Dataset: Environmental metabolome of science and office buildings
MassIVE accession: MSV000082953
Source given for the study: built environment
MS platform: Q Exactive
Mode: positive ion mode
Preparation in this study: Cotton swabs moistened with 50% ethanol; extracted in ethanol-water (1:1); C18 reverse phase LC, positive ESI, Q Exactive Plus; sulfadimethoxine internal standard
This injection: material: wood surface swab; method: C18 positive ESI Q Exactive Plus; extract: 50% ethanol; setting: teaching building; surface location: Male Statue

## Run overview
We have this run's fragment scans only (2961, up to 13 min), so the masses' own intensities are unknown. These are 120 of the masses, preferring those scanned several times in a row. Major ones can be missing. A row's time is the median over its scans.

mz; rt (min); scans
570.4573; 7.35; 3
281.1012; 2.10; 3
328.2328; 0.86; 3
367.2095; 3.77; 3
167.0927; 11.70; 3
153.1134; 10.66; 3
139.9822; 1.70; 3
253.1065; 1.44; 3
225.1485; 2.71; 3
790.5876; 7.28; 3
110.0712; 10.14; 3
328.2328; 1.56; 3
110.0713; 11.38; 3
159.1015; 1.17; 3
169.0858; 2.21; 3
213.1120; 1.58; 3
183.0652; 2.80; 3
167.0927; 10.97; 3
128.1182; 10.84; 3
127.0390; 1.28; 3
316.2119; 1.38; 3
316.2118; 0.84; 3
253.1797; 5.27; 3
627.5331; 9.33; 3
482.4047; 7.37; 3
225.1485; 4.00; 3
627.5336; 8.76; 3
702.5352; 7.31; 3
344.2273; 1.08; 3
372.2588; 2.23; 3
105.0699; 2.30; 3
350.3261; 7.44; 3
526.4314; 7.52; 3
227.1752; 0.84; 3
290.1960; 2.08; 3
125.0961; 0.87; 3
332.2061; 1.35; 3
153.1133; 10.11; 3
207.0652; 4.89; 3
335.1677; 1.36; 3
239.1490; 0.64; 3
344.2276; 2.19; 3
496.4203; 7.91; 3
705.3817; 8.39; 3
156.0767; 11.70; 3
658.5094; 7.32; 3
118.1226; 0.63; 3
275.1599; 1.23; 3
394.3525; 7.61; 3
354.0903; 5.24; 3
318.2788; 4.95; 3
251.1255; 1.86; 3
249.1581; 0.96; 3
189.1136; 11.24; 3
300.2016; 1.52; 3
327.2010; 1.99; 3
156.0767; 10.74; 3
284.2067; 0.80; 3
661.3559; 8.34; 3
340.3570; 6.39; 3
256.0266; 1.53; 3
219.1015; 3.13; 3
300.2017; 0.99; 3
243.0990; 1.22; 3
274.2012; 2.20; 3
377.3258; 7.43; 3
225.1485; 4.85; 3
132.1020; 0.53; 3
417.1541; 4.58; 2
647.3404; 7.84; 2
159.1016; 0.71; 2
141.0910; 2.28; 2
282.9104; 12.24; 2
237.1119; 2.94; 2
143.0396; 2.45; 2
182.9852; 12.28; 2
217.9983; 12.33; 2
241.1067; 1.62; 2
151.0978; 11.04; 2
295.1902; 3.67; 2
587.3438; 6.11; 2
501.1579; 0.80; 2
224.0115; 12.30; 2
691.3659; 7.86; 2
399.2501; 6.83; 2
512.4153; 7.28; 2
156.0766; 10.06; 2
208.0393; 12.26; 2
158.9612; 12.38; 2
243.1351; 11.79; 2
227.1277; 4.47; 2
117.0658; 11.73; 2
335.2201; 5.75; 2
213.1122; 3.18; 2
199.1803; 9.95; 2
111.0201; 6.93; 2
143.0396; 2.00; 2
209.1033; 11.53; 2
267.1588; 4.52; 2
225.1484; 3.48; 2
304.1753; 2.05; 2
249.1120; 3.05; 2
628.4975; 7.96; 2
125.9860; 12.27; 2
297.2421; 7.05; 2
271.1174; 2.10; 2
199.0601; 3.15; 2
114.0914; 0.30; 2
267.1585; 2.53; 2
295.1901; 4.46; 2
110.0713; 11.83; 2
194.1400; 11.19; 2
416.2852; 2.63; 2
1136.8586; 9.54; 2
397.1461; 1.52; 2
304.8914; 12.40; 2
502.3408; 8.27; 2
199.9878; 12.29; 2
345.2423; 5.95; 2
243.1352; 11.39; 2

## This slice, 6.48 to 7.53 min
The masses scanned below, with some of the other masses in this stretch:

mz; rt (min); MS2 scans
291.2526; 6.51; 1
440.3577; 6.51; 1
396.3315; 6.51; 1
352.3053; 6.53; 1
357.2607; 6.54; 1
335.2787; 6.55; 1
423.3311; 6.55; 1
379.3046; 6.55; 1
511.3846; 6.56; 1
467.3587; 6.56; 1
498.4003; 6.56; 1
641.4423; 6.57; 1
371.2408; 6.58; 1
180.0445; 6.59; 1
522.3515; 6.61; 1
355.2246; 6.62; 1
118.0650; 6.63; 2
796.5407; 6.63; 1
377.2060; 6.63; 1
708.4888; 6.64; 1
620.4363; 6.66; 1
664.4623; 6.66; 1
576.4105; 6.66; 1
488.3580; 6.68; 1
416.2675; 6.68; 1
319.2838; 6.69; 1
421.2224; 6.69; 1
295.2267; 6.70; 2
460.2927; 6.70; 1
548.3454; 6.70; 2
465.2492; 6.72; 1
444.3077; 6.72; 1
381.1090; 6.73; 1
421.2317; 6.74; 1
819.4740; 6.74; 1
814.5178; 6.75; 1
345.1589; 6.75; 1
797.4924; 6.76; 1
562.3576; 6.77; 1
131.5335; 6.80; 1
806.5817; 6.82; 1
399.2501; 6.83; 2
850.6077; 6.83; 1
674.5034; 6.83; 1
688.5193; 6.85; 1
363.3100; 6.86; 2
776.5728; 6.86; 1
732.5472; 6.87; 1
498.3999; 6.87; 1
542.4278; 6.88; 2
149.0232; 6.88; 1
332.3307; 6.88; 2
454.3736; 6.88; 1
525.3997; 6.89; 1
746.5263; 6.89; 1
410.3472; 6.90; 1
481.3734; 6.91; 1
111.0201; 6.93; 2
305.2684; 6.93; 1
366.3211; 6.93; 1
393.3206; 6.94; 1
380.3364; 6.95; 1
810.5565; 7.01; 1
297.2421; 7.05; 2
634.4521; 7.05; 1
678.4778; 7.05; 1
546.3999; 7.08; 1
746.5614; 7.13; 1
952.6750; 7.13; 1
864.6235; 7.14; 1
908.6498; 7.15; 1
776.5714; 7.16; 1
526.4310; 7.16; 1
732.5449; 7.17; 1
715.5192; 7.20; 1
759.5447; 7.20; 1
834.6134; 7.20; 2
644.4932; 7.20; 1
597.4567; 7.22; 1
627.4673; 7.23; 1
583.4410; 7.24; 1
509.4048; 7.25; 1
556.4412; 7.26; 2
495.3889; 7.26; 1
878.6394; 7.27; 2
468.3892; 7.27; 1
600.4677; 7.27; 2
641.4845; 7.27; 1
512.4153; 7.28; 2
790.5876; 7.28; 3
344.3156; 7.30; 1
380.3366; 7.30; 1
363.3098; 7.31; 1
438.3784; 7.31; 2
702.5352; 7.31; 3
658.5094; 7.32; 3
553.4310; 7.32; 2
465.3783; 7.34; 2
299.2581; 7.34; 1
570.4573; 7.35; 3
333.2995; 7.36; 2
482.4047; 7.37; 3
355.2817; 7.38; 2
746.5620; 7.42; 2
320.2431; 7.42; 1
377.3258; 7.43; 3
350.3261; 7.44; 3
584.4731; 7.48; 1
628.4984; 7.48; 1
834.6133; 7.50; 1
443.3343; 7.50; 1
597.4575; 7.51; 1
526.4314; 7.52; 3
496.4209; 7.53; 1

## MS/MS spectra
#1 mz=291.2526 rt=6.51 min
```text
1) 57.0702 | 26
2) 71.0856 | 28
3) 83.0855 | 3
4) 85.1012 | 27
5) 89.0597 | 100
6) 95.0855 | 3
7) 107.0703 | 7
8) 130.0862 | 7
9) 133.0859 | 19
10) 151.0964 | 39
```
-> [M+H]+ of C16H34O4; a weak lead is 2-[2-(2-decoxyethoxy)ethoxy]ethanol, CCCCCCCCCCOCCOCCOCCO or something close to it.
Peaks:
57.0702 C4H9+
71.0856 C5H11+
85.1012 C6H13+
107.0703 C4H11O3+ (loss of C12H24O)
151.0964 C6H15O4+ (loss of C10H20)

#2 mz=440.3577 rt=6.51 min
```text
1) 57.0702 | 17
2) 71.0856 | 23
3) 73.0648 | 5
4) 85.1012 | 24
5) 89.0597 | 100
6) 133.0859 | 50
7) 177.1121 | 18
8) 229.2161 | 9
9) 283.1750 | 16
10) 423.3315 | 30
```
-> [M+NH4]+ of C22H46O7; a weak lead is CCCCCCCCCCOCCOCCOCCOCCOCCOCCO or something close to it.
Peaks:
57.0702 C4H9+
71.0856 C5H11+
73.0648 C4H9O+
85.1012 C6H13+
89.0597 C4H9O2+
133.0859 C6H13O3+
177.1121 C8H17O4+
229.2161 C14H29O2+
283.1750 C12H27O7+ (loss of C10H23N)
423.3315 C22H47O7+ (loss of NH3)

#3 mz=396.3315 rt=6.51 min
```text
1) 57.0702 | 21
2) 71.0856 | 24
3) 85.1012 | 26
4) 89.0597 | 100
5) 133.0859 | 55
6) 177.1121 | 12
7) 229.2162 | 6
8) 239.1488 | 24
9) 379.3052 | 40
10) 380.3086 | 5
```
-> [M+NH4]+ of C20H42O6; a weak lead is 2-[2-[2-[2-(2-decoxyethoxy)ethoxy]ethoxy]ethoxy]ethanol, CCCCCCCCCCOCCOCCOCCOCCOCCO or something close to it.
Peaks:
57.0702 C4H9+
71.0856 C5H11+
85.1012 C6H13+
89.0597 C4H9O2+
133.0859 C6H13O3+
177.1121 C8H17O4+
239.1488 C10H23O6+ (loss of C10H23N)
379.3052 C20H43O6+ (loss of NH3)

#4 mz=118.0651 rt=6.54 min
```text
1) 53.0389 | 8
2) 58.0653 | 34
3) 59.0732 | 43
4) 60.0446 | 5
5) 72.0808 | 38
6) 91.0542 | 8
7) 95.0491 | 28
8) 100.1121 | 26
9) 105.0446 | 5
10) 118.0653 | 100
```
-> Composition C8H8N+; not identified further.

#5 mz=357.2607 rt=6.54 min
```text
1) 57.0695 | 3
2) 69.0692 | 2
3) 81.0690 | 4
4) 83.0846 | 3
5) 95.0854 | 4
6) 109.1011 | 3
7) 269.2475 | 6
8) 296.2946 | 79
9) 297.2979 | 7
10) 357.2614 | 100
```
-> Ion formula probably C18H38NaO5+.

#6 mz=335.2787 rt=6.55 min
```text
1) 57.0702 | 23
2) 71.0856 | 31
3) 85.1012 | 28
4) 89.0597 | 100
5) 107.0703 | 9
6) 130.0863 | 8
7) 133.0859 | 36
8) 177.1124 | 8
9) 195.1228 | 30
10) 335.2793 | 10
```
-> Composition C18H39O5+; not identified further.
Peaks:
57.0702 C4H9+
71.0856 C5H11+
85.1012 C6H13+
107.0703 C4H11O3+
195.1228 C8H19O5+ (loss of C10H20)
335.2793 C18H39O5+ precursor

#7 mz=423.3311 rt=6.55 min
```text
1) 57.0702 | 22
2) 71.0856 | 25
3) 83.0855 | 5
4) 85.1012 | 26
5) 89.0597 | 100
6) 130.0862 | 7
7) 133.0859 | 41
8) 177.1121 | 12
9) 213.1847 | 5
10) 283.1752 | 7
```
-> Elutes with scan 2, and the two masses fit one molecule, C22H46O7, as [M+NH4]+ there and [M+H]+ here. So this ion is probably C22H47O7+.
Peaks:
57.0702 C4H9+
71.0856 C5H11+
83.0855 C6H11+
85.1012 C6H13+
89.0597 C4H9O2+
133.0859 C6H13O3+
177.1121 C8H17O4+
213.1847 C13H25O2+
283.1752 C12H27O7+ (loss of C10H20)

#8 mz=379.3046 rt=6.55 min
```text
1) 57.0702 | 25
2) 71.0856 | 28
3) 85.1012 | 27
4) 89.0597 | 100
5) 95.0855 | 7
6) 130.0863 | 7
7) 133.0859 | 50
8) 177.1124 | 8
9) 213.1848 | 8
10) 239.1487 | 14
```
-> Elutes with scan 3, and the two masses fit one molecule, C20H42O6, as [M+NH4]+ there and [M+H]+ here. That would make the ion C20H43O6+.
Peaks:
57.0702 C4H9+
71.0856 C5H11+
85.1012 C6H13+
89.0597 C4H9O2+
95.0855 C7H11+
133.0859 C6H13O3+
177.1124 C8H17O4+
239.1487 C10H23O6+ (loss of C10H20)

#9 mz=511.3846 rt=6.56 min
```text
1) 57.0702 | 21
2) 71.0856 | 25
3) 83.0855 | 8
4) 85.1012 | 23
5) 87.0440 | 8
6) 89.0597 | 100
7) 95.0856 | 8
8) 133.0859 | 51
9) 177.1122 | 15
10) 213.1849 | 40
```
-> Ion formula probably C26H55O9+.
Peaks:
57.0702 C4H9+
71.0856 C5H11+
83.0855 C6H11+
85.1012 C6H13+
87.0440 C4H7O2+
89.0597 C4H9O2+
95.0856 C7H11+
133.0859 C6H13O3+
177.1122 C8H17O4+
213.1849 C13H25O2+

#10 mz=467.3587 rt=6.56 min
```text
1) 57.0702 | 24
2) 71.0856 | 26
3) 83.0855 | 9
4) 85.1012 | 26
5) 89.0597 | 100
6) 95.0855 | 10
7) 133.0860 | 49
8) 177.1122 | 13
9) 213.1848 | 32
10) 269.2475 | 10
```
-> Likely formula C24H50O8 ([M+H]+, ion C24H51O8+). A better scan would help confirm this.
Peaks:
57.0702 C4H9+
71.0856 C5H11+
83.0855 C6H11+
85.1012 C6H13+
89.0597 C4H9O2+
95.0855 C7H11+
133.0860 C6H13O3+
177.1122 C8H17O4+
213.1848 C13H25O2+

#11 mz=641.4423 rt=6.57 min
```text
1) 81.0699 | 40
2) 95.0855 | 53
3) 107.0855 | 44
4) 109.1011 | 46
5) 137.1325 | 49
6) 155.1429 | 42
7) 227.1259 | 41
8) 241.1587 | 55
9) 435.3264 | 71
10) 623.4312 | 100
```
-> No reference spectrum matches. Formula: undetermined. Precursor loses H2O to 623.4312. By mass alone: 155.1429 C10H19O+, 137.1325 C10H17+, 109.1011 C8H13+, 107.0855 C8H11+, 95.0855 C7H11+, 81.0699 C6H9+.

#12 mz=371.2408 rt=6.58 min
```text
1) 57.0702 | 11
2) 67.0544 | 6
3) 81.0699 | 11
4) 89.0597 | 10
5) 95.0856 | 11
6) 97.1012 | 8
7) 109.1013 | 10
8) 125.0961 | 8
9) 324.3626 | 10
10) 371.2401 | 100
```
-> Likely formula C18H36O6 ([M+Na]+, ion C18H36NaO6+).
Peaks:
57.0702 C4H9+
67.0544 C5H7+
81.0699 C6H9+
89.0597 C4H9O2+
95.0856 C7H11+
97.1012 C7H13+
109.1013 C8H13+
125.0961 C8H13O+
371.2401 C18H36NaO6+ precursor

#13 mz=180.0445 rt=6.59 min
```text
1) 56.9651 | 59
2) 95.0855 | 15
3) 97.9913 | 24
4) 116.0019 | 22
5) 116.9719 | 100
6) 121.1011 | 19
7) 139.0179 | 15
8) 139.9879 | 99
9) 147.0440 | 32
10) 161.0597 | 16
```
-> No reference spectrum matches. Formula: undetermined.

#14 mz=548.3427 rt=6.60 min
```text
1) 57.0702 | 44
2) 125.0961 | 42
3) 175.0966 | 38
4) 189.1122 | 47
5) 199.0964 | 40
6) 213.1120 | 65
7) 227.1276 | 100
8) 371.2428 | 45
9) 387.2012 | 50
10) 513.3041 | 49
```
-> Ion formula probably C27H50NO10+.
Peaks:
57.0702 C4H9+
125.0961 C8H13O+
175.0966 C8H15O4+
189.1122 C9H17O4+
199.0964 C10H15O4+
213.1120 C11H17O4+
227.1276 C12H19O4+
371.2428 C20H35O6+ (loss of C7H15NO4)
387.2012 C19H31O8+ (loss of C8H19NO2)
513.3041 C27H45O9+ (loss of H2O + NH3)

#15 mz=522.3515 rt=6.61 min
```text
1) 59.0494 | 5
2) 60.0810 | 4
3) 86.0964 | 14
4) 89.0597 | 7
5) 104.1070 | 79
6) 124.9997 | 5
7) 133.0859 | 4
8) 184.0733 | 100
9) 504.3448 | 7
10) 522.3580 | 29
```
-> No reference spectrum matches. Tentative formulas, best first: C26H49N3NaO6+ 0.18. By mass alone: 104.1070 C5H14NO+, 89.0597 C4H9O2+, 86.0964 C5H12N+, 59.0494 C3H7O+. Possible markers: 104.1070 (choline).

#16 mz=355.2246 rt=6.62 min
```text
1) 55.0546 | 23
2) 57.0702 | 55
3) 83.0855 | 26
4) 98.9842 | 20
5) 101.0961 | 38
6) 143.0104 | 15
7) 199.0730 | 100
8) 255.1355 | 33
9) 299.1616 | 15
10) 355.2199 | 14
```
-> Likely formula C16H35O6P ([M+H]+, ion C16H36O6P+).
Candidates for C16H35O6P [M+H]+, with the chance of each:
CCCCOCCOP(=O)(OCCCC)OCCOCCCC (in silico) (0.21)
none of these (0.79)
Peaks:
55.0546 C4H7+
57.0702 C4H9+
83.0855 C6H11+
98.9842 H4O4P+
101.0961 C6H13O+
143.0104 C2H8O5P+
199.0730 C6H16O5P+ (loss of C10H20O)
255.1355 C10H24O5P+ (loss of C6H12O)
299.1616 C12H28O6P+ (loss of C4H8)

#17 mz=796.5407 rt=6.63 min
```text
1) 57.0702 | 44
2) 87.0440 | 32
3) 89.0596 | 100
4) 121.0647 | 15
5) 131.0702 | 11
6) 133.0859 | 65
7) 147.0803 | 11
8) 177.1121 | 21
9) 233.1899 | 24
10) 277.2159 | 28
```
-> Likely formula C40H74O14 ([M+NH4]+, ion C40H78NO14+). Likely class: Benzene and substituted derivatives.
Candidates for C40H74O14 [M+NH4]+, with the chance of each:
Triton X-100.13, CC(C)(C)CC(C)(C)c1ccc(OCCOCCOCCOCCOCCOCCOCCOCCOCCOCCOCCOCCOCCO)cc1 (0.48)
CCCCCCCCc1ccc(OCCOCCOCCOCCOCCOCCOCCOCCOCCOCCOCCOCCOCCO)cc1 (0.15)
none of these (0.37)
Peaks:
57.0702 C4H9+
87.0440 C4H7O2+
89.0596 C4H9O2+
121.0647 C8H9O+
131.0702 C6H11O3+
133.0859 C6H13O3+
147.0803 C10H11O+
177.1121 C8H17O4+
233.1899 C16H25O+
277.2159 C18H29O2+

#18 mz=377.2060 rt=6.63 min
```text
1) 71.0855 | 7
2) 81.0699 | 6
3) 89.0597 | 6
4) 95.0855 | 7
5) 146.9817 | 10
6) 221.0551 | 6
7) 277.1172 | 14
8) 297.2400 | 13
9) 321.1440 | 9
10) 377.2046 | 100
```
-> Elutes with scan 16, and the two masses fit one molecule, C16H35O6P, as [M+H]+ there and [M+Na]+ here. That would make the ion C16H35NaO6P+.
Candidates for C16H35O6P [M+Na]+, with the chance of each:
CCCCOCCOP(=O)(OCCCC)OCCOCCCC (in silico) (0.18)
none of these (0.82)
Peaks:
71.0855 C5H11+
81.0699 C6H9+
89.0597 C4H9O2+
95.0855 C7H11+
146.9817 C2H5NaO4P+
221.0551 C6H15NaO5P+ (loss of C10H20O)
277.1172 C10H23NaO5P+ (loss of C6H12O)
297.2400 C16H34NaO3+ (loss of HPO3)
321.1440 C12H27NaO6P+ (loss of C4H8)
377.2046 C16H35NaO6P+ precursor

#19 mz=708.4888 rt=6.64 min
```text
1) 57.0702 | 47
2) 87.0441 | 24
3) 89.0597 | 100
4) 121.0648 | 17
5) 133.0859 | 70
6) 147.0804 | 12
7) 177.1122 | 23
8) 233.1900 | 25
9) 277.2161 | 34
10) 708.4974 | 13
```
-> Composition C36H70NO12+; not identified further.
Peaks:
57.0702 C4H9+
87.0441 C4H7O2+
89.0597 C4H9O2+
121.0648 C8H9O+
133.0859 C6H13O3+
147.0804 C10H11O+
177.1122 C8H17O4+
233.1900 C16H25O+
277.2161 C18H29O2+
708.4974 C36H70NO12+ precursor

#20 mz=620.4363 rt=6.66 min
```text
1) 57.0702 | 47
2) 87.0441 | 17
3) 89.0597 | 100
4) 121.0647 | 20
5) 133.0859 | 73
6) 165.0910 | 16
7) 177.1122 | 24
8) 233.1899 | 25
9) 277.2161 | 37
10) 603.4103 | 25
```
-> Composition C32H62NO10+; not identified further.
Peaks:
57.0702 C4H9+
87.0441 C4H7O2+
89.0597 C4H9O2+
121.0647 C8H9O+
133.0859 C6H13O3+
165.0910 C10H13O2+
177.1122 C8H17O4+
233.1899 C16H25O+
277.2161 C18H29O2+
603.4103 C32H59O10+ (loss of NH3)

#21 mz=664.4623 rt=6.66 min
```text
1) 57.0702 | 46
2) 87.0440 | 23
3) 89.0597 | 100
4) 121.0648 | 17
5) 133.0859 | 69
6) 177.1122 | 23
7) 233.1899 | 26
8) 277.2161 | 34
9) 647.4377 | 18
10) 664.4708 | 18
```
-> Composition C34H66NO11+; not identified further.
Peaks:
57.0702 C4H9+
87.0440 C4H7O2+
89.0597 C4H9O2+
121.0648 C8H9O+
133.0859 C6H13O3+
177.1122 C8H17O4+
233.1899 C16H25O+
277.2161 C18H29O2+
647.4377 C34H63O11+ (loss of NH3)

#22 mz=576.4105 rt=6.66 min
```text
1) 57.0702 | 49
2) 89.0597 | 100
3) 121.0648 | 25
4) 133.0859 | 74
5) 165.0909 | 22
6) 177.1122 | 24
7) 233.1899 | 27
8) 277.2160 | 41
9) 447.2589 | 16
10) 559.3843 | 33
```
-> Composition C30H58NO9+; not identified further.
Peaks:
57.0702 C4H9+
89.0597 C4H9O2+
121.0648 C8H9O+
133.0859 C6H13O3+
165.0909 C10H13O2+
177.1122 C8H17O4+
233.1899 C16H25O+
277.2160 C18H29O2+
447.2589 C22H39O9+ (loss of C8H19N)
559.3843 C30H55O9+ (loss of NH3)

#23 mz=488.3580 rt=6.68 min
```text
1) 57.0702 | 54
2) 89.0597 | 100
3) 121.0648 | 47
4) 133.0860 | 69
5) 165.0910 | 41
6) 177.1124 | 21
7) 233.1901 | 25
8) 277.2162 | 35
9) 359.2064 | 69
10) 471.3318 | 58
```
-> Composition C26H50NO7+; not identified further.
Peaks:
57.0702 C4H9+
121.0648 C8H9O+
165.0910 C10H13O2+
233.1901 C16H25O+
359.2064 C18H31O7+ (loss of C8H19N)
471.3318 C26H47O7+ (loss of NH3)

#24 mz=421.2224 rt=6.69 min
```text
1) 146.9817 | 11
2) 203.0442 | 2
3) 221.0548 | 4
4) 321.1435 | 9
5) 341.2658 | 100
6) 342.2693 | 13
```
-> [M+Na]+ of C18H38O7S; probably 2-[2-(2-dodecoxyethoxy)ethoxy]ethyl hydrogen sulfate, CCCCCCCCCCCCOCCOCCOCCOS(=O)(=O)O or a near isomer.
Peaks:
341.2658 C18H38NaO4+ (loss of SO3)

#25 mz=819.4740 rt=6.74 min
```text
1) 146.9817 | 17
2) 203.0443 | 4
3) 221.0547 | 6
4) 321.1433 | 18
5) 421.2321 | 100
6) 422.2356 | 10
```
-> Composition C36H78NaO14P2+; not identified further.
Peaks:
221.0547 C6H15NaO5P+
321.1433 C12H27NaO6P+
421.2321 C18H39NaO7P+

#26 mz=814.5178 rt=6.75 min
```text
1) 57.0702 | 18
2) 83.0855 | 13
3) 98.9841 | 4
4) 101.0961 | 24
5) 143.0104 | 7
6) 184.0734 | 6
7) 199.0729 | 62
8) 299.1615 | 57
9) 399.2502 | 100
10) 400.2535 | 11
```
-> Tentatively Tri(butoxyethyl)phosphate, CCCCOCCOP(=O)(OCCOCCCC)OCCOCCCC (C18H39O7P, [2M+NH4]+). Another ion of the same compound would help confirm this.
Peaks:
57.0702 C4H9+
83.0855 C6H11+
98.9841 H4O4P+
101.0961 C6H13O+
143.0104 C2H8O5P+
184.0734 C5H15NO4P+
199.0729 C6H16O5P+
299.1615 C12H28O6P+
399.2502 C18H40O7P+

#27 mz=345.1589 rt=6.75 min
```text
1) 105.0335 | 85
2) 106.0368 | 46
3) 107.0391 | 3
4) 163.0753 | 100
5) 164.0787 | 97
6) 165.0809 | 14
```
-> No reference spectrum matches. Tentative formulas, best first: C14H25N4O4S+ 0.45.

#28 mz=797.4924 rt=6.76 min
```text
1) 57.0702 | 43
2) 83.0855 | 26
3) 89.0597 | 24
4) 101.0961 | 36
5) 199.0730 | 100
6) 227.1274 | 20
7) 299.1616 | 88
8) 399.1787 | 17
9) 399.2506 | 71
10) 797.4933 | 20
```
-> Elutes with scan 26, and the two masses fit one molecule, C18H39O7P, as [2M+NH4]+ there and [2M+H]+ here. So this ion is probably C36H79O14P2+.
Peaks:
57.0702 C4H9+
83.0855 C6H11+
89.0597 C4H9O2+
101.0961 C6H13O+
199.0730 C6H16O5P+
227.1274 C12H19O4+
299.1616 C12H28O6P+
399.2506 C18H40O7P+
797.4933 C36H79O14P2+ precursor

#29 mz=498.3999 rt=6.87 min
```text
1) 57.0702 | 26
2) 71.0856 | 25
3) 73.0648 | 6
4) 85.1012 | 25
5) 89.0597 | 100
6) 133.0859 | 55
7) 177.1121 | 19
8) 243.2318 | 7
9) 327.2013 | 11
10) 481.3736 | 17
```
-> [M+NH4]+ of C25H52O8; a weak lead is CCCCCCCCCCCOCCOCCOCCOCCOCCOCCOCCO or something close to it.
Peaks:
57.0702 C4H9+
71.0856 C5H11+
73.0648 C4H9O+
85.1012 C6H13+
89.0597 C4H9O2+
133.0859 C6H13O3+
177.1121 C8H17O4+
243.2318 C15H31O2+
327.2013 C14H31O8+ (loss of C11H25N)
481.3736 C25H53O8+ (loss of NH3)

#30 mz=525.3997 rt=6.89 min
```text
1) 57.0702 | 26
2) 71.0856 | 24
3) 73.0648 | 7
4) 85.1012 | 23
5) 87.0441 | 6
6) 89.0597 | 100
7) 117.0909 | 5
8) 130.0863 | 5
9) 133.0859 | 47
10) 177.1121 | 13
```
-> Composition C27H57O9+; not identified further.
Peaks:
57.0702 C4H9+
71.0856 C5H11+
73.0648 C4H9O+
85.1012 C6H13+
87.0441 C4H7O2+
89.0597 C4H9O2+
117.0909 C6H13O2+
133.0859 C6H13O3+
177.1121 C8H17O4+

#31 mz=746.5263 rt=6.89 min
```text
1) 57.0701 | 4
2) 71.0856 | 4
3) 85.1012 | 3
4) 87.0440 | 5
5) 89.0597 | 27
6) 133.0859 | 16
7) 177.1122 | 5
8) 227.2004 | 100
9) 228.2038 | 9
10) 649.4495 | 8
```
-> [M+NH4]+ of C36H72O14; a weak lead is CCCCCCCCCCCC(=O)OCCOCCOCCOCCOCCOCCOCCOCCOCCOCCOCCOCCO or something close to it. Likely class: Fatty Acyls. A better scan would help confirm this.
Peaks:
87.0440 C4H7O2+
89.0597 C4H9O2+
133.0859 C6H13O3+
177.1122 C8H17O4+
227.2004 C14H27O2+

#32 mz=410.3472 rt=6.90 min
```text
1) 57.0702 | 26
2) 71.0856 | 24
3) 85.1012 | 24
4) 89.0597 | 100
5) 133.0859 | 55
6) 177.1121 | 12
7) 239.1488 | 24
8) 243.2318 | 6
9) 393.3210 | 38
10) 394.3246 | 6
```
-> [M+NH4]+ of C21H44O6; a weak lead is 2-[2-[2-[2-(2-undecoxyethoxy)ethoxy]ethoxy]ethoxy]ethanol, CCCCCCCCCCCOCCOCCOCCOCCOCCO or something close to it. Likely class: Organooxygen compounds.
Peaks:
57.0702 C4H9+
71.0856 C5H11+
85.1012 C6H13+
239.1488 C10H23O6+ (loss of C11H25N)
393.3210 C21H45O6+ (loss of NH3)

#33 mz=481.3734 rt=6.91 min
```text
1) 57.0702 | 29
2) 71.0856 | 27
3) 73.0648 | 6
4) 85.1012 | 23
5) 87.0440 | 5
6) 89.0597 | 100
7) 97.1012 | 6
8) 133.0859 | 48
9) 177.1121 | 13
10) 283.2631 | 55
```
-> Elutes with scan 29, and the two masses fit one molecule, C25H52O8, as [M+NH4]+ there and [M+H]+ here. So this ion is probably C25H53O8+.
Peaks:
57.0702 C4H9+
71.0856 C5H11+
73.0648 C4H9O+
85.1012 C6H13+
87.0440 C4H7O2+
89.0597 C4H9O2+
97.1012 C7H13+
133.0859 C6H13O3+
177.1121 C8H17O4+

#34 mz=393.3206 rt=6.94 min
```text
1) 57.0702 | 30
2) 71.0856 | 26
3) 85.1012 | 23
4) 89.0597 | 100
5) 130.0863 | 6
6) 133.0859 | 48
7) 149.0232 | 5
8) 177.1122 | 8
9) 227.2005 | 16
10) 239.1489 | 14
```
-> Comes out with scan 32, and the two masses fit one molecule, C21H44O6, as [M+NH4]+ there and [M+H]+ here. The ion is then C21H45O6+.
Peaks:
57.0702 C4H9+
71.0856 C5H11+
85.1012 C6H13+
239.1489 C10H23O6+ (loss of C11H22)

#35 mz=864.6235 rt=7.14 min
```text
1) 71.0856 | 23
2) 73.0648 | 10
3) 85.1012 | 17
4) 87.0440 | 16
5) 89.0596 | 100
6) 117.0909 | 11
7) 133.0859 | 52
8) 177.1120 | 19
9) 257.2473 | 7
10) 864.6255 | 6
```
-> Likely formula C42H86O16 ([M+NH4]+, ion C42H90NO16+).
Peaks:
71.0856 C5H11+
73.0648 C4H9O+
85.1012 C6H13+
87.0440 C4H7O2+
89.0596 C4H9O2+
117.0909 C6H13O2+
133.0859 C6H13O3+
177.1120 C8H17O4+
257.2473 C16H33O2+
864.6255 C42H90NO16+ precursor

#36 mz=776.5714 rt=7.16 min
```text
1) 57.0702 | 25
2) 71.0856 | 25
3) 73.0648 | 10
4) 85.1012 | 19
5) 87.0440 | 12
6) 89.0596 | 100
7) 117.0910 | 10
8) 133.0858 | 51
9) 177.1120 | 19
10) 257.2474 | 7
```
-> Likely formula C38H78O14 ([M+NH4]+, ion C38H82NO14+).
Candidates for C38H78O14 [M+NH4]+, with the chance of each:
CCCCCCCCCCCCOCCOCCOCCOCCOCCOCCOCCOCCOCCOCCOCCOCCOCCO (0.47)
none of these (0.53)
Peaks:
57.0702 C4H9+
71.0856 C5H11+
73.0648 C4H9O+
85.1012 C6H13+
87.0440 C4H7O2+
89.0596 C4H9O2+
117.0910 C6H13O2+
133.0858 C6H13O3+
177.1120 C8H17O4+
257.2474 C16H33O2+

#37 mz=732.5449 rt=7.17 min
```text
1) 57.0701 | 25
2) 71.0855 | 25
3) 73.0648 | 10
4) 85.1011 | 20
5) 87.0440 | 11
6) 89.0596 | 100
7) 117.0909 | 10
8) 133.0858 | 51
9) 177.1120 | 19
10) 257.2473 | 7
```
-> Likely formula C36H74O13 ([M+NH4]+, ion C36H78NO13+). Likely class: Organooxygen compounds.
Candidates for C36H74O13 [M+NH4]+, with the chance of each:
CCCCCCCCCCCCOCCOCCOCCOCCOCCOCCOCCOCCOCCOCCOCCOCCO (0.46)
none of these (0.54)
Peaks:
57.0701 C4H9+
71.0855 C5H11+
73.0648 C4H9O+
85.1011 C6H13+
87.0440 C4H7O2+
89.0596 C4H9O2+
117.0909 C6H13O2+
133.0858 C6H13O3+
177.1120 C8H17O4+
257.2473 C16H33O2+

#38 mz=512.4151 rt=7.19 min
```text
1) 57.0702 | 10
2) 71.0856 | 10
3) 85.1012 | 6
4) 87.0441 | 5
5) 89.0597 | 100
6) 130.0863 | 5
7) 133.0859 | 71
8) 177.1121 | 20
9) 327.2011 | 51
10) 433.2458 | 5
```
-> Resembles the [M+NH4]+ spectrum of Polidocanol (CCCCCCCCCCCCOCCOCCOCCOCCOCCOCCOCCOCCOCCO, m/z 600.4681); the precursor differs by -C4H8O2. Likely C26H54O8, observed as [M+NH4]+. The formula is firmer than the structure.
Peaks:
57.0702 C4H9+
71.0856 C5H11+
85.1012 C6H13+
87.0441 C4H7O2+
89.0597 C4H9O2+
133.0859 C6H13O3+
177.1121 C8H17O4+
327.2011 C14H31O8+ (loss of C12H27N)

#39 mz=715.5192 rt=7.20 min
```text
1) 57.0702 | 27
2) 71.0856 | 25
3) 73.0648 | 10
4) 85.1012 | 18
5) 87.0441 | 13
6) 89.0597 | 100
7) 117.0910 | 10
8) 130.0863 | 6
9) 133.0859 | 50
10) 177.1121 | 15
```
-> Appears at about the same time as scan 37, and the two masses fit one molecule, C36H74O13, as [M+NH4]+ there and [M+H]+ here. That would make the ion C36H75O13+.
Peaks:
57.0702 C4H9+
71.0856 C5H11+
73.0648 C4H9O+
85.1012 C6H13+
87.0441 C4H7O2+
89.0597 C4H9O2+
117.0910 C6H13O2+
133.0859 C6H13O3+
177.1121 C8H17O4+

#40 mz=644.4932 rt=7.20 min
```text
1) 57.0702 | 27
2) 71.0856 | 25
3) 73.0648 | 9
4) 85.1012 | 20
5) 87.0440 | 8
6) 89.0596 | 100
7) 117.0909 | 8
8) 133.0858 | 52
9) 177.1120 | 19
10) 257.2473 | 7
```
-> [M+NH4]+ of C32H66O11; a weak lead is CCCCCCCCCCCCOCCOCCOCCOCCOCCOCCOCCOCCOCCOCCO or something close to it.
Peaks:
57.0702 C4H9+
71.0856 C5H11+
73.0648 C4H9O+
85.1012 C6H13+
87.0440 C4H7O2+
89.0596 C4H9O2+
117.0909 C6H13O2+
133.0858 C6H13O3+
177.1120 C8H17O4+
257.2473 C16H33O2+

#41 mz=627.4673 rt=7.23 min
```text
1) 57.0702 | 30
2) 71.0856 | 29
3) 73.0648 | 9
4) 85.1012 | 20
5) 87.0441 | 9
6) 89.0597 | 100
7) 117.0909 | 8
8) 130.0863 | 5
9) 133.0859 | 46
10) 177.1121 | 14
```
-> Comes out with scan 40, and together they fit one molecule, C32H66O11, as [M+NH4]+ there and [M+H]+ here. That would make the ion C32H67O11+.
Peaks:
57.0702 C4H9+
71.0856 C5H11+
73.0648 C4H9O+
85.1012 C6H13+
87.0441 C4H7O2+
89.0597 C4H9O2+
117.0909 C6H13O2+
133.0859 C6H13O3+
177.1121 C8H17O4+

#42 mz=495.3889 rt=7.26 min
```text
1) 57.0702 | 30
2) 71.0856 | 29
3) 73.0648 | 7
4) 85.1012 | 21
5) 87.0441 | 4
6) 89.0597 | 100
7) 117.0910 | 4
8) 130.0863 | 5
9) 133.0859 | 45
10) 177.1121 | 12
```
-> Appears at about the same time as scan 38, and the two masses fit one molecule, C26H54O8, as [M+NH4]+ there and [M+H]+ here. [M+H]+ of C26H54O8; a weak lead is Dodecylheptaglycol, CCCCCCCCCCCCOCCOCCOCCOCCOCCOCCOCCO or something close to it.
Peaks:
57.0702 C4H9+
71.0856 C5H11+
73.0648 C4H9O+
85.1012 C6H13+
89.0597 C4H9O2+
117.0910 C6H13O2+
133.0859 C6H13O3+
177.1121 C8H17O4+

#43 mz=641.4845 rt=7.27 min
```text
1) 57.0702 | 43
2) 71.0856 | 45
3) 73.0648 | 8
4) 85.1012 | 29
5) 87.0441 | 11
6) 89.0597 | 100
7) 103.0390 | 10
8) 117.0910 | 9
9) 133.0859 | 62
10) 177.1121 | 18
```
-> Composition C33H69O11+; not identified further. Likely class: Organooxygen compounds.
Peaks:
57.0702 C4H9+
71.0856 C5H11+
73.0648 C4H9O+
85.1012 C6H13+
87.0441 C4H7O2+
89.0597 C4H9O2+
103.0390 C4H7O3+
117.0910 C6H13O2+
133.0859 C6H13O3+
177.1121 C8H17O4+

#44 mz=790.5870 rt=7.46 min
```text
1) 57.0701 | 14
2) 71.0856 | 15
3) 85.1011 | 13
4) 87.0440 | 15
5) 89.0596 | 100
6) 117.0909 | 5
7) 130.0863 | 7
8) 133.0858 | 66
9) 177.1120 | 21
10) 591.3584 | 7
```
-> Ion formula probably C39H84NO14+. A better scan would help confirm this.
Candidates for C39H80O14 [M+NH4]+, with the chance of each:
CCCCCCCCCCCCCOCCOCCOCCOCCOCCOCCOCCOCCOCCOCCOCCOCCOCCO (0.17)
CC(C)CCCCCCCCCCOCCOCCOCCOCCOCCOCCOCCOCCOCCOCCOCCOCCOCCO (0.03)
none of these (0.80)
Peaks:
57.0701 C4H9+
71.0856 C5H11+
85.1011 C6H13+
87.0440 C4H7O2+
89.0596 C4H9O2+
117.0909 C6H13O2+
133.0858 C6H13O3+
177.1120 C8H17O4+
591.3584 C26H55O14+ (loss of C13H29N)

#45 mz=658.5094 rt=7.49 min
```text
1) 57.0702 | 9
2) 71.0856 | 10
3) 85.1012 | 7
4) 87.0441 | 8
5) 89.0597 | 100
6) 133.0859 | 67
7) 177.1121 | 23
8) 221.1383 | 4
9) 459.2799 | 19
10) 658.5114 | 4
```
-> Likely formula C33H68O11 ([M+NH4]+, ion C33H72NO11+).
Candidates for C33H68O11 [M+NH4]+, with the chance of each:
C13-Alcohol-10-ethoxylate, CCCCCCCCCCCCCOCCOCCOCCOCCOCCOCCOCCOCCOCCOCCO (0.23)
CCCCCCCCCCCC(C)OCCOCCOCCOCCOCCOCCOCCOCCOCCOCCO (0.20)
CC(C)CCCCCCCCCCOCCOCCOCCOCCOCCOCCOCCOCCOCCOCCO (0.05)
none of these (0.52)
Peaks:
57.0702 C4H9+
71.0856 C5H11+
85.1012 C6H13+
87.0441 C4H7O2+
89.0597 C4H9O2+
133.0859 C6H13O3+
177.1121 C8H17O4+
221.1383 C10H21O5+
459.2799 C20H43O11+ (loss of C13H29N)
658.5114 C33H72NO11+ precursor

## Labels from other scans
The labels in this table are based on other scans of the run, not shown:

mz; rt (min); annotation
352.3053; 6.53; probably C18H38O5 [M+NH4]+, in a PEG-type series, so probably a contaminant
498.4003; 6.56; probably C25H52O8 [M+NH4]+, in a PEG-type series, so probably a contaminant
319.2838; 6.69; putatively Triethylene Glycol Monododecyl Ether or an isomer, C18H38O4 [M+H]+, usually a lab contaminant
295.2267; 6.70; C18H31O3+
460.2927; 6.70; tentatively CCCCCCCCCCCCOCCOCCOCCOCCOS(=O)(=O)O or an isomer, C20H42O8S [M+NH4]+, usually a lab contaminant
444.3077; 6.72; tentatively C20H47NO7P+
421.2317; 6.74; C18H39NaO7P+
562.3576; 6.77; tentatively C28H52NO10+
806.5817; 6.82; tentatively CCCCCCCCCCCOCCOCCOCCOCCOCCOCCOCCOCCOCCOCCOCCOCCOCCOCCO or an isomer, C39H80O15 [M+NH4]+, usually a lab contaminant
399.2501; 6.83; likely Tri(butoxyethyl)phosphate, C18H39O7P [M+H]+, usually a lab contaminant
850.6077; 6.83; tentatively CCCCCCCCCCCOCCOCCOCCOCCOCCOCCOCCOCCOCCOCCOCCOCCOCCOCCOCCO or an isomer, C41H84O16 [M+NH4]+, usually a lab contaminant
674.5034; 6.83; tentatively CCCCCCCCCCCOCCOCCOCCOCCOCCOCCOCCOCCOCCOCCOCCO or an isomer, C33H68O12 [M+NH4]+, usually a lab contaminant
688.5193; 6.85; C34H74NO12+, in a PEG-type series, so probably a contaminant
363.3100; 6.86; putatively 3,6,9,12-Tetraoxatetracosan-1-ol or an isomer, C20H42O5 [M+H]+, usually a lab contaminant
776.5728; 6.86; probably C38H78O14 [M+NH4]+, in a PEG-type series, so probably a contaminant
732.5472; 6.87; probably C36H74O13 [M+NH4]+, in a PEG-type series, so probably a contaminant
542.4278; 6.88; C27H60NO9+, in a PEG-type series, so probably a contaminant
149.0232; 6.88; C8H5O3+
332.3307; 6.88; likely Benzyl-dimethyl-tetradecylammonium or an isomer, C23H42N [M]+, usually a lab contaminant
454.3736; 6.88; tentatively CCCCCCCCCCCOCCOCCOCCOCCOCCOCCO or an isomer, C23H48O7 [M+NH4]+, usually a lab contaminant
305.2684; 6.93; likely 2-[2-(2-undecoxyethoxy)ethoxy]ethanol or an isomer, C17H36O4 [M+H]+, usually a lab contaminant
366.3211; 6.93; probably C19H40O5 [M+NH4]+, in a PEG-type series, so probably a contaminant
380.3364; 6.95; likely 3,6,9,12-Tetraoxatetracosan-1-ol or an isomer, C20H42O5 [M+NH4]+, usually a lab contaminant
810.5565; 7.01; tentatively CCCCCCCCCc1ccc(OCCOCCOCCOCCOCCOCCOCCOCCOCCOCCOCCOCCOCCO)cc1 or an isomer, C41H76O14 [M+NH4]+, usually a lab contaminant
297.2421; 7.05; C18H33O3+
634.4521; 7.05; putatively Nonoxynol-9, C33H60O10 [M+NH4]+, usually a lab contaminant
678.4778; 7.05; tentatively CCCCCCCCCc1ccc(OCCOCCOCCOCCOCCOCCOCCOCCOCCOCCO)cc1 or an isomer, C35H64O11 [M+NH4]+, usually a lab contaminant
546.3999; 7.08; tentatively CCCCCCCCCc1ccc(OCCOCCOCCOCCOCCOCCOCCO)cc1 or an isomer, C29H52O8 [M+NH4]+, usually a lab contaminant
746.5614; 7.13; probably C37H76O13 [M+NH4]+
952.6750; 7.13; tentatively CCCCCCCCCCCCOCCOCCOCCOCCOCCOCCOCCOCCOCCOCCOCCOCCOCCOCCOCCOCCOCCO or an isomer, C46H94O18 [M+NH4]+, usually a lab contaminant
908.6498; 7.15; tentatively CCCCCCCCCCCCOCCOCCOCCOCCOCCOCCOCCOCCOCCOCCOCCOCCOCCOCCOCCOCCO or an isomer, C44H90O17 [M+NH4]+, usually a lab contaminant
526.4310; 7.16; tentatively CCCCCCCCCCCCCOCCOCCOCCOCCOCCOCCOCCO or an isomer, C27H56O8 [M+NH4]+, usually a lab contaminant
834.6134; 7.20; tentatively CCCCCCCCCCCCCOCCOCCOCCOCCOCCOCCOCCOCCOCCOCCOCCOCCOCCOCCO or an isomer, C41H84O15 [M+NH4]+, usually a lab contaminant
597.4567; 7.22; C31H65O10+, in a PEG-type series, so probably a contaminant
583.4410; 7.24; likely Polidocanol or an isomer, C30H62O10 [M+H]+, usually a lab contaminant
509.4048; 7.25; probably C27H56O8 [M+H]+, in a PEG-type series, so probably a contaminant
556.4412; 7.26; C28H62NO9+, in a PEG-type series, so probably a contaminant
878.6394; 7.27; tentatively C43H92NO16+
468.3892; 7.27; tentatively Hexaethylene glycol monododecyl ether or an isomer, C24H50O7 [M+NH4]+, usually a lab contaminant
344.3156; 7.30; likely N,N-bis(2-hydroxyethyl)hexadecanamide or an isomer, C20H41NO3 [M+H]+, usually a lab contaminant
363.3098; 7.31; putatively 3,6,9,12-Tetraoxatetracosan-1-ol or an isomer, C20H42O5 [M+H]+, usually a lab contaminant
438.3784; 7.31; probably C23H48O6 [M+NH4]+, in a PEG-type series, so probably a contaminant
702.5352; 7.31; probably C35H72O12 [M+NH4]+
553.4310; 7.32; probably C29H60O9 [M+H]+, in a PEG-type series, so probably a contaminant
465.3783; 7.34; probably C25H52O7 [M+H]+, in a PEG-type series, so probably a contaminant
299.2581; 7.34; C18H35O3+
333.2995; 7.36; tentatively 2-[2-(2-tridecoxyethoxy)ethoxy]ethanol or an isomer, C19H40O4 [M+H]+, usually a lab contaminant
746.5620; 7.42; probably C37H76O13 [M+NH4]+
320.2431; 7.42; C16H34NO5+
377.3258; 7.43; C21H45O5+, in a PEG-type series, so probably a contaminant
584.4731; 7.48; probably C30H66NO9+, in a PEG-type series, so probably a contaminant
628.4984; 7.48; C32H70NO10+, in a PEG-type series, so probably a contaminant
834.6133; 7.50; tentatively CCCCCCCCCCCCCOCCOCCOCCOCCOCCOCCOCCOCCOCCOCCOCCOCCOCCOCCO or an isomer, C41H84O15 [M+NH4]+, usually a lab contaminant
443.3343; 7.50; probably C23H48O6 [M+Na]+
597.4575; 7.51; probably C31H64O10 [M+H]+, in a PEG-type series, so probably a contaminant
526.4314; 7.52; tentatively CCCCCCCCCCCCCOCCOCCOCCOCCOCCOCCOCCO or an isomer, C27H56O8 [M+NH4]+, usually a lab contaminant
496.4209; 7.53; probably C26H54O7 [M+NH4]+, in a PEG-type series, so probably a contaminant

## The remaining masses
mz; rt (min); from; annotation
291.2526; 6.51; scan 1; tentatively 2-[2-(2-decoxyethoxy)ethoxy]ethanol or an isomer, C16H34O4 [M+H]+, usually a lab contaminant
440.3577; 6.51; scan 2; tentatively CCCCCCCCCCOCCOCCOCCOCCOCCOCCO or an isomer, C22H46O7 [M+NH4]+, usually a lab contaminant
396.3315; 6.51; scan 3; tentatively 2-[2-[2-[2-(2-decoxyethoxy)ethoxy]ethoxy]ethoxy]ethanol or an isomer, C20H42O6 [M+NH4]+, usually a lab contaminant
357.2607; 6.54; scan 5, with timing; probably [M+Na]+ of the molecule that gives 352.3053 (C18H38O5), in a PEG-type series, so probably a contaminant
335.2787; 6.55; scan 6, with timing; probably [M+H]+ of the molecule that gives 352.3053 (C18H38O5), in a PEG-type series, so probably a contaminant
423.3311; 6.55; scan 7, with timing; probably [M+H]+ of the molecule that gives 440.3577 (tentatively CCCCCCCCCCOCCOCCOCCOCCOCCOCCO or an isomer), usually a lab contaminant
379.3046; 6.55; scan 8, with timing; probably [M+H]+ of the molecule that gives 396.3315 (C20H42O6), usually a lab contaminant
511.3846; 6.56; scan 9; tentatively C26H55O9+, in a PEG-type series, so probably a contaminant
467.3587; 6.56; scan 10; probably C24H50O8 [M+H]+, in a PEG-type series, so probably a contaminant
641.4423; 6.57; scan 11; unassigned
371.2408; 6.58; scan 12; probably C18H36O6 [M+Na]+
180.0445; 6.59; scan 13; unassigned
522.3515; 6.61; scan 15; unassigned
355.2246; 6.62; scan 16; probably C16H35O6P [M+H]+
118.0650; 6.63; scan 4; probably C8H8N+
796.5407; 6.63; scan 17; probably C40H74O14 [M+NH4]+
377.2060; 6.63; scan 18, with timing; probably [M+Na]+ of the molecule that gives 355.2246 (C16H35O6P)
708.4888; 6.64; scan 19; C36H70NO12+
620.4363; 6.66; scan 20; C32H62NO10+
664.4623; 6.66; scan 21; C34H66NO11+
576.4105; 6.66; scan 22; C30H58NO9+
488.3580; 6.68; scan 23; C26H50NO7+
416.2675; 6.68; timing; probably [M+NH4]+ of the molecule that gives 421.2224 (C18H38O7S), usually a lab contaminant
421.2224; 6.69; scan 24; likely 2-[2-(2-dodecoxyethoxy)ethoxy]ethyl hydrogen sulfate or an isomer, C18H38O7S [M+Na]+, usually a lab contaminant
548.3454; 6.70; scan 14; tentatively C27H50NO10+
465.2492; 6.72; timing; probably [M+Na]+ of the molecule that gives 460.2927 (tentatively CCCCCCCCCCCCOCCOCCOCCOCCOS(=O)(=O)O or an isomer), usually a lab contaminant
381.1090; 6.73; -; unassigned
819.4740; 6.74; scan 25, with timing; probably [2M+Na]+ of the molecule that gives 399.2501 (likely Tri(butoxyethyl)phosphate), usually a lab contaminant
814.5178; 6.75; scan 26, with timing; probably [2M+NH4]+ of the molecule that gives 399.2501 (likely Tri(butoxyethyl)phosphate), usually a lab contaminant
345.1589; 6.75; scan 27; unassigned
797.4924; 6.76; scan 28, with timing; probably [2M+H]+ of the molecule that gives 399.2501 (likely Tri(butoxyethyl)phosphate), usually a lab contaminant
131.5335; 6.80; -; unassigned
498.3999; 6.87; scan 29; tentatively CCCCCCCCCCCOCCOCCOCCOCCOCCOCCOCCO or an isomer, C25H52O8 [M+NH4]+, usually a lab contaminant
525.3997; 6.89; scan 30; C27H57O9+
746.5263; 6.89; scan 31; tentatively CCCCCCCCCCCC(=O)OCCOCCOCCOCCOCCOCCOCCOCCOCCOCCOCCOCCO or an isomer, C36H72O14 [M+NH4]+, usually a lab contaminant
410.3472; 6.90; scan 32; tentatively 2-[2-[2-[2-(2-undecoxyethoxy)ethoxy]ethoxy]ethoxy]ethanol or an isomer, C21H44O6 [M+NH4]+, usually a lab contaminant
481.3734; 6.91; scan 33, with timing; probably [M+H]+ of the molecule that gives 498.3999 (tentatively CCCCCCCCCCCOCCOCCOCCOCCOCCOCCOCCO or an isomer), usually a lab contaminant
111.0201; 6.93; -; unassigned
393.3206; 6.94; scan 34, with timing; probably [M+H]+ of the molecule that gives 410.3472 (C21H44O6), usually a lab contaminant
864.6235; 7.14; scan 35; probably C42H86O16 [M+NH4]+
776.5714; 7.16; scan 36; probably C38H78O14 [M+NH4]+, in a PEG-type series, so probably a contaminant
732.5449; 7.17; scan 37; probably C36H74O13 [M+NH4]+, in a PEG-type series, so probably a contaminant
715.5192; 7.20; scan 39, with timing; probably [M+H]+ of the molecule that gives 732.5449 (C36H74O13), in a PEG-type series, so probably a contaminant
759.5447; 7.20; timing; probably [M+H]+ of the molecule that gives 776.5714 (C38H78O14), in a PEG-type series, so probably a contaminant
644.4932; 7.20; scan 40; tentatively CCCCCCCCCCCCOCCOCCOCCOCCOCCOCCOCCOCCOCCOCCO or an isomer, C32H66O11 [M+NH4]+, usually a lab contaminant
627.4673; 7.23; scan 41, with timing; probably [M+H]+ of the molecule that gives 644.4932 (tentatively CCCCCCCCCCCCOCCOCCOCCOCCOCCOCCOCCOCCOCCOCCO or an isomer), usually a lab contaminant
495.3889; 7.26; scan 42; tentatively Dodecylheptaglycol or an isomer, C26H54O8 [M+H]+, usually a lab contaminant
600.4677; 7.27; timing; probably [M+NH4]+ of the molecule that gives 583.4410 (likely Polidocanol or an isomer), usually a lab contaminant
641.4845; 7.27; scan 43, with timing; probably [M+H]+ of the molecule that gives 658.5094 (C33H68O11)
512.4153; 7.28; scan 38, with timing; probably [M+NH4]+ of the molecule that gives 495.3889 (tentatively Dodecylheptaglycol or an isomer), usually a lab contaminant
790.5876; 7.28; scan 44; tentatively C39H84NO14+
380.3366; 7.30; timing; probably [M+NH4]+ of the molecule that gives 363.3098 (putatively 3,6,9,12-Tetraoxatetracosan-1-ol or an isomer), usually a lab contaminant
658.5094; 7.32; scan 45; probably C33H68O11 [M+NH4]+
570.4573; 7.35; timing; probably [M+NH4]+ of the molecule that gives 553.4310 (C29H60O9), in a PEG-type series, so probably a contaminant
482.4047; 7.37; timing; probably [M+NH4]+ of the molecule that gives 465.3783 (C25H52O7), in a PEG-type series, so probably a contaminant
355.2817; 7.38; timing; probably [M+Na]+ of the molecule that gives 333.2995 (tentatively 2-[2-(2-tridecoxyethoxy)ethoxy]ethanol or an isomer), usually a lab contaminant
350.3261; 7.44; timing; probably [M+NH4]+ of the molecule that gives 333.2995 (tentatively 2-[2-(2-tridecoxyethoxy)ethoxy]ethanol or an isomer), usually a lab contaminant

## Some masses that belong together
- At 6.51 min, 2 masses probably come from one molecule, tentatively CCCCCCCCCCOCCOCCOCCOCCOCCOCCO or an isomer (C22H46O7), usually a lab contaminant: 440.3577 [M+NH4]+ and 423.3311 [M+H]+.
- At 6.51 min, 2 masses probably come from one molecule, tentatively 2-[2-[2-[2-(2-decoxyethoxy)ethoxy]ethoxy]ethoxy]ethanol or an isomer (C20H42O6), usually a lab contaminant: 396.3315 [M+NH4]+ and 379.3046 [M+H]+.
- At 6.53 min, 3 masses probably come from one molecule, C18H38O5, in a PEG-type series, so probably a contaminant: 352.3053 [M+NH4]+, 335.2787 [M+H]+ and 357.2607 [M+Na]+.
- At 6.62 min, 2 masses probably come from one molecule, C16H35O6P: 355.2246 [M+H]+ and 377.2060 [M+Na]+.
- At 6.69 min, 2 masses probably come from one molecule, likely 2-[2-(2-dodecoxyethoxy)ethoxy]ethyl hydrogen sulfate or an isomer (C18H38O7S), usually a lab contaminant: 421.2224 [M+Na]+ and 416.2675 [M+NH4]+.
- At 6.70 min, 2 masses probably come from one molecule, tentatively CCCCCCCCCCCCOCCOCCOCCOCCOS(=O)(=O)O or an isomer (C20H42O8S), usually a lab contaminant: 460.2927 [M+NH4]+ and 465.2492 [M+Na]+.
- At 6.83 min, 4 masses probably come from one molecule, likely Tri(butoxyethyl)phosphate (C18H39O7P), usually a lab contaminant: 399.2501 [M+H]+, 797.4924 [2M+H]+, 819.4740 [2M+Na]+ and 814.5178 [2M+NH4]+.
- At 6.87 min, 2 masses probably come from one molecule, tentatively CCCCCCCCCCCOCCOCCOCCOCCOCCOCCOCCO or an isomer (C25H52O8), usually a lab contaminant: 498.3999 [M+NH4]+ and 481.3734 [M+H]+.
- At 6.90 min, 2 masses probably come from one molecule, tentatively 2-[2-[2-[2-(2-undecoxyethoxy)ethoxy]ethoxy]ethoxy]ethanol or an isomer (C21H44O6), usually a lab contaminant: 410.3472 [M+NH4]+ and 393.3206 [M+H]+.
- At 7.16 min, 2 masses probably come from one molecule, C38H78O14, in a PEG-type series, so probably a contaminant: 776.5714 [M+NH4]+ and 759.5447 [M+H]+.
- At 7.17 min, 2 masses probably come from one molecule, C36H74O13, in a PEG-type series, so probably a contaminant: 732.5449 [M+NH4]+ and 715.5192 [M+H]+.
- At 7.20 min, 2 masses probably come from one molecule, tentatively CCCCCCCCCCCCOCCOCCOCCOCCOCCOCCOCCOCCOCCOCCO or an isomer (C32H66O11), usually a lab contaminant: 644.4932 [M+NH4]+ and 627.4673 [M+H]+.
- At 7.24 min, 2 masses probably come from one molecule, likely Polidocanol or an isomer (C30H62O10), usually a lab contaminant: 583.4410 [M+H]+ and 600.4677 [M+NH4]+.
- At 7.26 min, 2 masses probably come from one molecule, tentatively Dodecylheptaglycol or an isomer (C26H54O8), usually a lab contaminant: 495.3889 [M+H]+ and 512.4153 [M+NH4]+.
- At 7.31 min, 2 masses probably come from one molecule, putatively 3,6,9,12-Tetraoxatetracosan-1-ol or an isomer (C20H42O5), usually a lab contaminant: 363.3098 [M+H]+ and 380.3366 [M+NH4]+.
- At 7.32 min, 2 masses probably come from one molecule, C33H68O11: 658.5094 [M+NH4]+ and 641.4845 [M+H]+.
- At 7.32 min, 2 masses probably come from one molecule, C29H60O9, in a PEG-type series, so probably a contaminant: 553.4310 [M+H]+ and 570.4573 [M+NH4]+.
- At 7.34 min, 2 masses probably come from one molecule, C25H52O7, in a PEG-type series, so probably a contaminant: 465.3783 [M+H]+ and 482.4047 [M+NH4]+.
- At 7.36 min, 3 masses probably come from one molecule, tentatively 2-[2-(2-tridecoxyethoxy)ethoxy]ethanol or an isomer (C19H40O4), usually a lab contaminant: 333.2995 [M+H]+, 355.2817 [M+Na]+ and 350.3261 [M+NH4]+.